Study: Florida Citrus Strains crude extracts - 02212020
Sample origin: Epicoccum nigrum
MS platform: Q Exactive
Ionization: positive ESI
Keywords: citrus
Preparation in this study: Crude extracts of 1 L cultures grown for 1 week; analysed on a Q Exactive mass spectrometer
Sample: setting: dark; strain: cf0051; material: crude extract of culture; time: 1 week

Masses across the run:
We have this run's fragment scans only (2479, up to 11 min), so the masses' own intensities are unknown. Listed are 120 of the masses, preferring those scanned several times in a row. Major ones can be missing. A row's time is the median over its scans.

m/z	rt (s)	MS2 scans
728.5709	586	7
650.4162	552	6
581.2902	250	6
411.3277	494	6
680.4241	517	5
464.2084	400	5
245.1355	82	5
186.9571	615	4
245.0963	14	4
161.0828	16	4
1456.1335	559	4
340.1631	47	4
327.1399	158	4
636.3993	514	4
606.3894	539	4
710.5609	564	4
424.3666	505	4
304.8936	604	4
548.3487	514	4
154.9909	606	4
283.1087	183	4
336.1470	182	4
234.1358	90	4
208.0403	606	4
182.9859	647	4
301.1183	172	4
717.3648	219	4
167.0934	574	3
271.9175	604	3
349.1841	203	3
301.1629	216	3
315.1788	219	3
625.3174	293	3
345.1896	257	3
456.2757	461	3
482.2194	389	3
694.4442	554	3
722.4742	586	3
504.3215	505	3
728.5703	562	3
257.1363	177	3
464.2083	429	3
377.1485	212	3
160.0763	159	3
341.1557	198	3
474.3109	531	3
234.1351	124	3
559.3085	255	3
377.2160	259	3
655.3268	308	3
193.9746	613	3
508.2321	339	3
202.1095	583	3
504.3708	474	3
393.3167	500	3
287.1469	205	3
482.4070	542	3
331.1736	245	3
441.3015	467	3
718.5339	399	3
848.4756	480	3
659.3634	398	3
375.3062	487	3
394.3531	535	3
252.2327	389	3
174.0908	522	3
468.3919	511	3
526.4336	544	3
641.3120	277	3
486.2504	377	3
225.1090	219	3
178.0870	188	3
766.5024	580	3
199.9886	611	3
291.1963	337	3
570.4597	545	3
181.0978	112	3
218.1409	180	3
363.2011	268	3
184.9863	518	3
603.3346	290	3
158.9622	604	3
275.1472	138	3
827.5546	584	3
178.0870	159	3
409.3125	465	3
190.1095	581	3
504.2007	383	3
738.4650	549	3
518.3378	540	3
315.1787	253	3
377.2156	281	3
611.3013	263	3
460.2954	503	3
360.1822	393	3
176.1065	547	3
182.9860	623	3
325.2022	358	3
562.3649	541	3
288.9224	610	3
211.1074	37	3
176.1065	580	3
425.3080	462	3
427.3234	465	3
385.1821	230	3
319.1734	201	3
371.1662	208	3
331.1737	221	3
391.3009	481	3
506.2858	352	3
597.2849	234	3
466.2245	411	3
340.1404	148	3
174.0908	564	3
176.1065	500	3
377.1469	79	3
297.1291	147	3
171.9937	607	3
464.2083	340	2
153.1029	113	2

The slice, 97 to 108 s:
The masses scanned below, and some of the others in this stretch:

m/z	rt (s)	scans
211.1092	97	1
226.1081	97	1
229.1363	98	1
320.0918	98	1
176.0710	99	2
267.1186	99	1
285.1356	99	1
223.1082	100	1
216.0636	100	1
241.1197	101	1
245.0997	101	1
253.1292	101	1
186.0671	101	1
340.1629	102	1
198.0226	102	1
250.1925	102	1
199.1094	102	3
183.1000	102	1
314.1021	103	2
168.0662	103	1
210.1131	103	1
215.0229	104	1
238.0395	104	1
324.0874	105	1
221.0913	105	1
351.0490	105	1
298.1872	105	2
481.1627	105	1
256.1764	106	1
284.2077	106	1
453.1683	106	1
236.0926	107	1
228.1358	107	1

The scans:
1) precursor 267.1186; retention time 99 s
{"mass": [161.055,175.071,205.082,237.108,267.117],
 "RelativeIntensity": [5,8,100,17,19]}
C8H16N6NaO3+; most likely C8H16N6O3 as [M+Na]+. No structure assigned. (p = 0.77).
Structure candidates for C8H16N6O3 [M+Na]+, most likely first:
  COCN(COC)c1nc(N)nc(NCO)n1: 0.47
  COCNc1nc(NCO)nc(NCOC)n1: 0.10
  COCNc1nc(N)nc(N(CO)COC)n1: 0.05
  none of these: 0.38
Peak assignments:
  205.082 C6H10N6NaO+ (loss of C2H6O2)
  237.108 C7H14N6NaO2+ (loss of CH2O)
  267.117 precursor

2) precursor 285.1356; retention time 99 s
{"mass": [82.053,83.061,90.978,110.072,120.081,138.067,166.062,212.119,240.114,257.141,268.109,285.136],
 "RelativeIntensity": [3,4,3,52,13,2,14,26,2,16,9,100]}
Likely CYCLO(-HIS-PHE), O=C1NC(Cc2cnc[nH]2)C(=O)NC1Cc1ccccc1 or a close isomer (C15H16N4O2, [M+H]+). (p = 0.71). Likely class: Carboxylic acids and derivatives.
Peak assignments:
  83.061 C4H7N2+
  110.072 C5H8N3+
  120.081 C8H10N+
  138.067 C6H8N3O+
  166.062 C7H8N3O2+
  212.119 C13H14N3+ (loss of C2H3NO2)
  240.114 C14H14N3O+ (loss of CH3NO)
  257.141 C14H17N4O+ (loss of CO)
  268.109 C15H14N3O2+ (loss of NH3)
  285.136 precursor

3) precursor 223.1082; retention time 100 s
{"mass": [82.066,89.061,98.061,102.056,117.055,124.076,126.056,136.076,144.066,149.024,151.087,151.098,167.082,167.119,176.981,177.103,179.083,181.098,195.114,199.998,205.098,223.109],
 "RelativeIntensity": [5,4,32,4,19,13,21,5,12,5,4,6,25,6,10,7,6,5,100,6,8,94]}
Composition C11H15N2O3+; not identified further. (p = 0.97).
Peak assignments:
  82.066 C5H8N+
  98.061 C5H8NO+
  117.055 C5H9O3+
  124.076 C7H10NO+ (loss of C4H5NO2)
  126.056 C6H8NO2+ (loss of C5H7NO)
  136.076 C8H10NO+ (loss of C3H5NO2)
  144.066 C6H10NO3+ (loss of C5H5N)
  149.024 C8H5O3+ (loss of C3H10N2)
  151.087 C8H11N2O+ (loss of C3H4O2)
  167.082 C8H11N2O2+ (loss of C3H4O)
  167.119 C9H15N2O+ (loss of C2O2)
  177.103 C10H13N2O+ (loss of CH2O2)
  179.083 C9H11N2O2+ (loss of C2H4O)
  181.098 C9H13N2O2+ (loss of C2H2O)
  195.114 C10H15N2O2+ (loss of CO)
  205.098 C11H13N2O2+ (loss of H2O)
  223.109 precursor

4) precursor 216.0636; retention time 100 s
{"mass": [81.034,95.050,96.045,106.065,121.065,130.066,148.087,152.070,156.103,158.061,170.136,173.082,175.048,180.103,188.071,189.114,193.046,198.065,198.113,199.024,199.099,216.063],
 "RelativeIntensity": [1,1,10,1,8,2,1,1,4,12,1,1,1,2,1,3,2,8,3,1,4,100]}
Small ions: 130.066 C9H8N+, 121.065 C8H9O+, 106.065 C7H8N+, 96.045 C5H6NO+, 95.050 C6H7O+, 81.034 C5H5O+. No confident formula. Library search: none.

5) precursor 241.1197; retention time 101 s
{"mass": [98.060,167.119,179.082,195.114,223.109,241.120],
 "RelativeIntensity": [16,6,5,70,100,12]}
C11H17N2O4+; most likely C11H16N2O4 as [M+H]+. No structure assigned. (p = 0.95). Likely class: Carboxylic acids and derivatives.
Structure candidates for C11H16N2O4 [M+H]+, most likely first:
  Matsudipeptide A, CC1OOC(C)N2C(=O)C3CCCN3C(=O)C12: 0.13
  O=C(O)CCCC1NC(=O)C2CCCN2C1=O (in silico): 0.09
  O=C1C2CCCN2C(=O)C2(O)CCCC(O)N12 (in silico): 0.04
  none of these: 0.74
Peak assignments:
  98.060 C5H8NO+
  167.119 C9H15N2O+ (loss of C2H2O3)
  179.082 C9H11N2O2+ (loss of C2H6O2)
  195.114 C10H15N2O2+ (loss of CH2O2)
  223.109 C11H15N2O3+ (loss of H2O)
  241.120 precursor

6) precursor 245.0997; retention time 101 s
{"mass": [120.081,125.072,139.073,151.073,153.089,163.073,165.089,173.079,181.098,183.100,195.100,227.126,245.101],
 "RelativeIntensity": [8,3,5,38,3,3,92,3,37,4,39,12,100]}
Small ions: 120.081 C8H10N+. No confident formula. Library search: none.

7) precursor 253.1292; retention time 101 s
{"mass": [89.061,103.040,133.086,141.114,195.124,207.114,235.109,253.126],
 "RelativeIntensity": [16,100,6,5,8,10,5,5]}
C10H21O7+; most likely C10H20O7 as [M+H]+. No structure assigned. (p = 0.96).
Structure candidates for C10H20O7 [M+H]+, most likely first:
  O=C(CO)OCCOCCOCCOCCO: 0.52
  none of these: 0.48
Peak assignments:
  89.061 C4H9O2+
  103.040 C4H7O3+
  133.086 C6H13O3+
  195.124 C8H19O5+ (loss of C2H2O2)

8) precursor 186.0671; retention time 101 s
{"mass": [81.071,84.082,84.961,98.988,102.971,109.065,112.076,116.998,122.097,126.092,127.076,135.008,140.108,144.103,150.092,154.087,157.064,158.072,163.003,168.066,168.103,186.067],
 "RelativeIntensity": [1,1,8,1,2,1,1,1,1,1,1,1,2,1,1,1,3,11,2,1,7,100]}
Best ion formula, uncertain: C10H8N3O+.

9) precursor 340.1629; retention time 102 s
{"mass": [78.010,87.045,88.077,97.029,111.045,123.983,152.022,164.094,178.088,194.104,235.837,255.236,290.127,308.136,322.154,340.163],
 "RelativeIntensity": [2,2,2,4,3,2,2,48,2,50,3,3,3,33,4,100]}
C14H22N5O5+; most likely C14H21N5O5 as [M+H]+. No structure assigned. (p = 0.87).
Peak assignments:
  87.045 C4H7O2+
  88.077 C4H10NO+
  97.029 C5H5O2+
  111.045 C6H7O2+
  164.094 C7H10N5+
  178.088 C10H12NO2+
  194.104 C8H12N5O+
  290.127 C13H16N5O3+
  308.136 C13H18N5O4+ (loss of CH4O)
  322.154 C14H20N5O4+ (loss of H2O)
  340.163 precursor

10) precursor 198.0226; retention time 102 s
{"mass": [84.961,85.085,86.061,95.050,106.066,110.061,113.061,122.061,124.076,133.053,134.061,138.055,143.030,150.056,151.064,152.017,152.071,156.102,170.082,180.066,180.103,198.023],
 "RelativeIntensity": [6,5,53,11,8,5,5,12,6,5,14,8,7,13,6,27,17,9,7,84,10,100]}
Precursor loses CH2O2 to 152.017. Small ions: 122.061 C7H8NO+, 110.061 C6H8NO+, 106.066 C7H8N+, 95.050 C6H7O+. No confident formula. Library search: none.

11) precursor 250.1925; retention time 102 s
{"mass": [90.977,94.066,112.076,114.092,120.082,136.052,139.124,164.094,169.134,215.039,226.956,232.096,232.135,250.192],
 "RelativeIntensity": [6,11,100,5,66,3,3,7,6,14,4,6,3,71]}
Small ions: 169.134 C9H17N2O+, 120.082 C8H10N+, 112.076 C6H10NO+, 94.066 C6H8N+. Commonly read as 120.082 (phenylalanine immonium), though other structures fit. Formula candidates: C14H24N3O+ 0.33. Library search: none.

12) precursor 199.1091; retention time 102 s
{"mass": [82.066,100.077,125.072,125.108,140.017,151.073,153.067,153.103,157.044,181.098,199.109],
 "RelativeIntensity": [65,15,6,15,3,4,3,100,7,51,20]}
C9H15N2O3+; most likely C9H14N2O3 as [M+H]+. No structure assigned. (p = 0.84).
Structure candidates for C9H14N2O3 [M+H]+, most likely first:
  CC1NC(=O)C2CCCC(O)N2C1=O (in silico): 0.06
  CC1NC(=O)C2CC(O)CCN2C1=O (in silico): 0.04
  none of these: 0.90
Peak assignments:
  82.066 C5H8N+
  100.077 C5H10NO+ (loss of C4H5NO2)
  125.072 C6H9N2O+ (loss of C3H6O2)
  125.108 C7H13N2+ (loss of C2H2O3)
  153.103 C8H13N2O+ (loss of CH2O2)
  181.098 C9H13N2O2+ (loss of H2O)
  199.109 precursor

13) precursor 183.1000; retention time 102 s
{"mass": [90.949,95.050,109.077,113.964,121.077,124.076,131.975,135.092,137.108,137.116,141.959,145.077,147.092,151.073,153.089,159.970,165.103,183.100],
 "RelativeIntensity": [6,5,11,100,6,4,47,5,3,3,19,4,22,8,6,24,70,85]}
Best ion formula, uncertain: C6H11N6O+. The call may need more than this one scan. Some main peaks are unassigned, so the spectrum may be mixed.

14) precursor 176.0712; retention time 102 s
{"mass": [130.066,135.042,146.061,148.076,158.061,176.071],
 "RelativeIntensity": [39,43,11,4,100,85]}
Composition C10H10NO2+; not identified further. (p = 1.00).
Peak assignments:
  130.066 C9H8N+ (loss of CH2O2)
  146.061 C9H8NO+ (loss of CH2O)
  148.076 C9H10NO+ (loss of CO)
  158.061 C10H8NO+ (loss of H2O)
  176.071 precursor

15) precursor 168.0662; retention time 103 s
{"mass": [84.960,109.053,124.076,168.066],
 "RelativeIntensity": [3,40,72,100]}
C8H10NO3+; most likely C8H9NO3 as [M+H]+. No structure assigned. (p = 0.86).
Peak assignments:
  109.053 C6H7NO+•
  124.076 C7H10NO+ (loss of CO2)
  168.066 precursor

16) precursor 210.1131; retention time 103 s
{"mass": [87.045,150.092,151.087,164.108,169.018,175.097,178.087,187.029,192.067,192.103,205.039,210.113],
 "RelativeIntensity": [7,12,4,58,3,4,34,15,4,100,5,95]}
C11H16NO3+; most likely C11H15NO3 as [M+H]+. No structure assigned. (p = 0.94).
Peak assignments:
  87.045 C4H7O2+
  150.092 C9H12NO+ (loss of C2H4O2)
  164.108 C10H14NO+ (loss of CH2O2)
  178.087 C10H12NO2+ (loss of CH4O)
  192.103 C11H14NO2+ (loss of H2O)
  210.113 precursor

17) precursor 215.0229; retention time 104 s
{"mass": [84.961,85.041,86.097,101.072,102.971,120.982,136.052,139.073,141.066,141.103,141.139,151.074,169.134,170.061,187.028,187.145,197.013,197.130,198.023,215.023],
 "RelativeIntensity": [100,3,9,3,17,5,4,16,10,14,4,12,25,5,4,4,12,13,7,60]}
Precursor loses H2O to 197.013. No confident formula. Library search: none.

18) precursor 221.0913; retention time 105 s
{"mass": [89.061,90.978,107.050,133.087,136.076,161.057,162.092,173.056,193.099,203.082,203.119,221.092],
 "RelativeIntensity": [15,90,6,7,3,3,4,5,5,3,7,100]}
Elutes with scan 12, and the two masses fit one molecule, C9H14N2O3, as [M+H]+ there and [M+Na]+ here. That would make the ion C9H14N2NaO3+.

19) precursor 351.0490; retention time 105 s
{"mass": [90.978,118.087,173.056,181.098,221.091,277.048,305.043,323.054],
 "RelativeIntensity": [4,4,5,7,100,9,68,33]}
Best ion formula, uncertain: C17H12NaO7+. (p = 0.70).
Peak assignments:
  277.048 C15H10NaO4+ (loss of C2H2O3)
  305.043 C16H10NaO5+ (loss of CH2O2)
  323.054 C16H12NaO6+ (loss of CO)

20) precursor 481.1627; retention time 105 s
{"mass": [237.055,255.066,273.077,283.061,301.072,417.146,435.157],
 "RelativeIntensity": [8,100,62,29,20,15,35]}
Formula only (level 4): ion C25H25N2O8+; adduct uncertain.
Peak assignments:
  237.055 C15H9O3+
  255.066 C15H11O4+
  273.077 C15H13O5+
  283.061 C16H11O5+
  301.072 C16H13O6+
  417.146 C24H21N2O5+ (loss of CH2O2 + H2O)
  435.157 C24H23N2O6+ (loss of CH2O2)

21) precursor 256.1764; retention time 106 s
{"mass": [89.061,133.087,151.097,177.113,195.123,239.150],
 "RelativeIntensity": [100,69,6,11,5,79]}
pentaethylene glycol, OCCOCCOCCOCCOCCO; C10H22O6, [M+NH4]+. No standard was run. (p = 0.91). Likely class: Organooxygen compounds.
Structure candidates for C10H22O6 [M+NH4]+, most likely first:
  pentaethylene glycol, OCCOCCOCCOCCOCCO: 0.91
  none of these: 0.09
Peak assignments:
  89.061 C4H9O2+ (piece *CCOCCO)
  133.087 C6H13O3+ (piece *CCOCCOCCO)
  151.097 C6H15O4+ (piece *OCCOCCOCCO)
  177.113 C8H17O4+ (piece *CCOCCOCCOCCO)
  195.123 C8H19O5+ (piece *OCCOCCOCCOCCO)
  239.150 C10H23O6+ (loss of NH3)

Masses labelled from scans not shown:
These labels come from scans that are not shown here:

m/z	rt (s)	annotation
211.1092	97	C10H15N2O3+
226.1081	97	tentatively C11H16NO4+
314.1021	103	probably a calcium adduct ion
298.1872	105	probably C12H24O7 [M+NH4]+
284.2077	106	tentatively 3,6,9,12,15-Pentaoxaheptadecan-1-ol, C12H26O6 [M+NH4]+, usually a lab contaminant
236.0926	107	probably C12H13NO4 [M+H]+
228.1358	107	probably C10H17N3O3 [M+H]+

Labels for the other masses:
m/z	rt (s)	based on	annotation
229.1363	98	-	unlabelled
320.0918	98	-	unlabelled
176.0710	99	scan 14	C10H10NO2+
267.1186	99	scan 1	probably C8H16N6O3 [M+Na]+
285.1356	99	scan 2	likely CYCLO(-HIS-PHE) or an isomer, C15H16N4O2 [M+H]+
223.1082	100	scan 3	C11H15N2O3+
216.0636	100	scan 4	unlabelled
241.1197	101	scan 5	probably C11H16N2O4 [M+H]+
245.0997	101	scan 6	unlabelled
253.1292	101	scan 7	probably C10H20O7 [M+H]+
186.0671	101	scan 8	tentatively C10H8N3O+
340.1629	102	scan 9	probably C14H21N5O5 [M+H]+
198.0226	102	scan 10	unlabelled
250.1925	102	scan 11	unlabelled
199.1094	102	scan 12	probably C9H14N2O3 [M+H]+
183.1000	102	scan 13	tentatively C6H11N6O+ (the spectrum may be mixed)
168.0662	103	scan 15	probably C8H9NO3 [M+H]+
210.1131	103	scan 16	probably C11H15NO3 [M+H]+
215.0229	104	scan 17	unlabelled
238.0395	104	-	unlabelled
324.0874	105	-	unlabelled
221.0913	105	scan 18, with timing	probably [M+Na]+ of the molecule that gives 199.1094 (C9H14N2O3)
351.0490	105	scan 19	tentatively C17H12NaO7+
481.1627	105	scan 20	C25H25N2O8+
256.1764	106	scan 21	pentaethylene glycol, C10H22O6 [M+NH4]+, usually a lab contaminant
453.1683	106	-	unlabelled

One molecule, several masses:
- At 102 s, 2 masses probably come from one molecule, C9H14N2O3: 199.1094 [M+H]+ and 221.0913 [M+Na]+.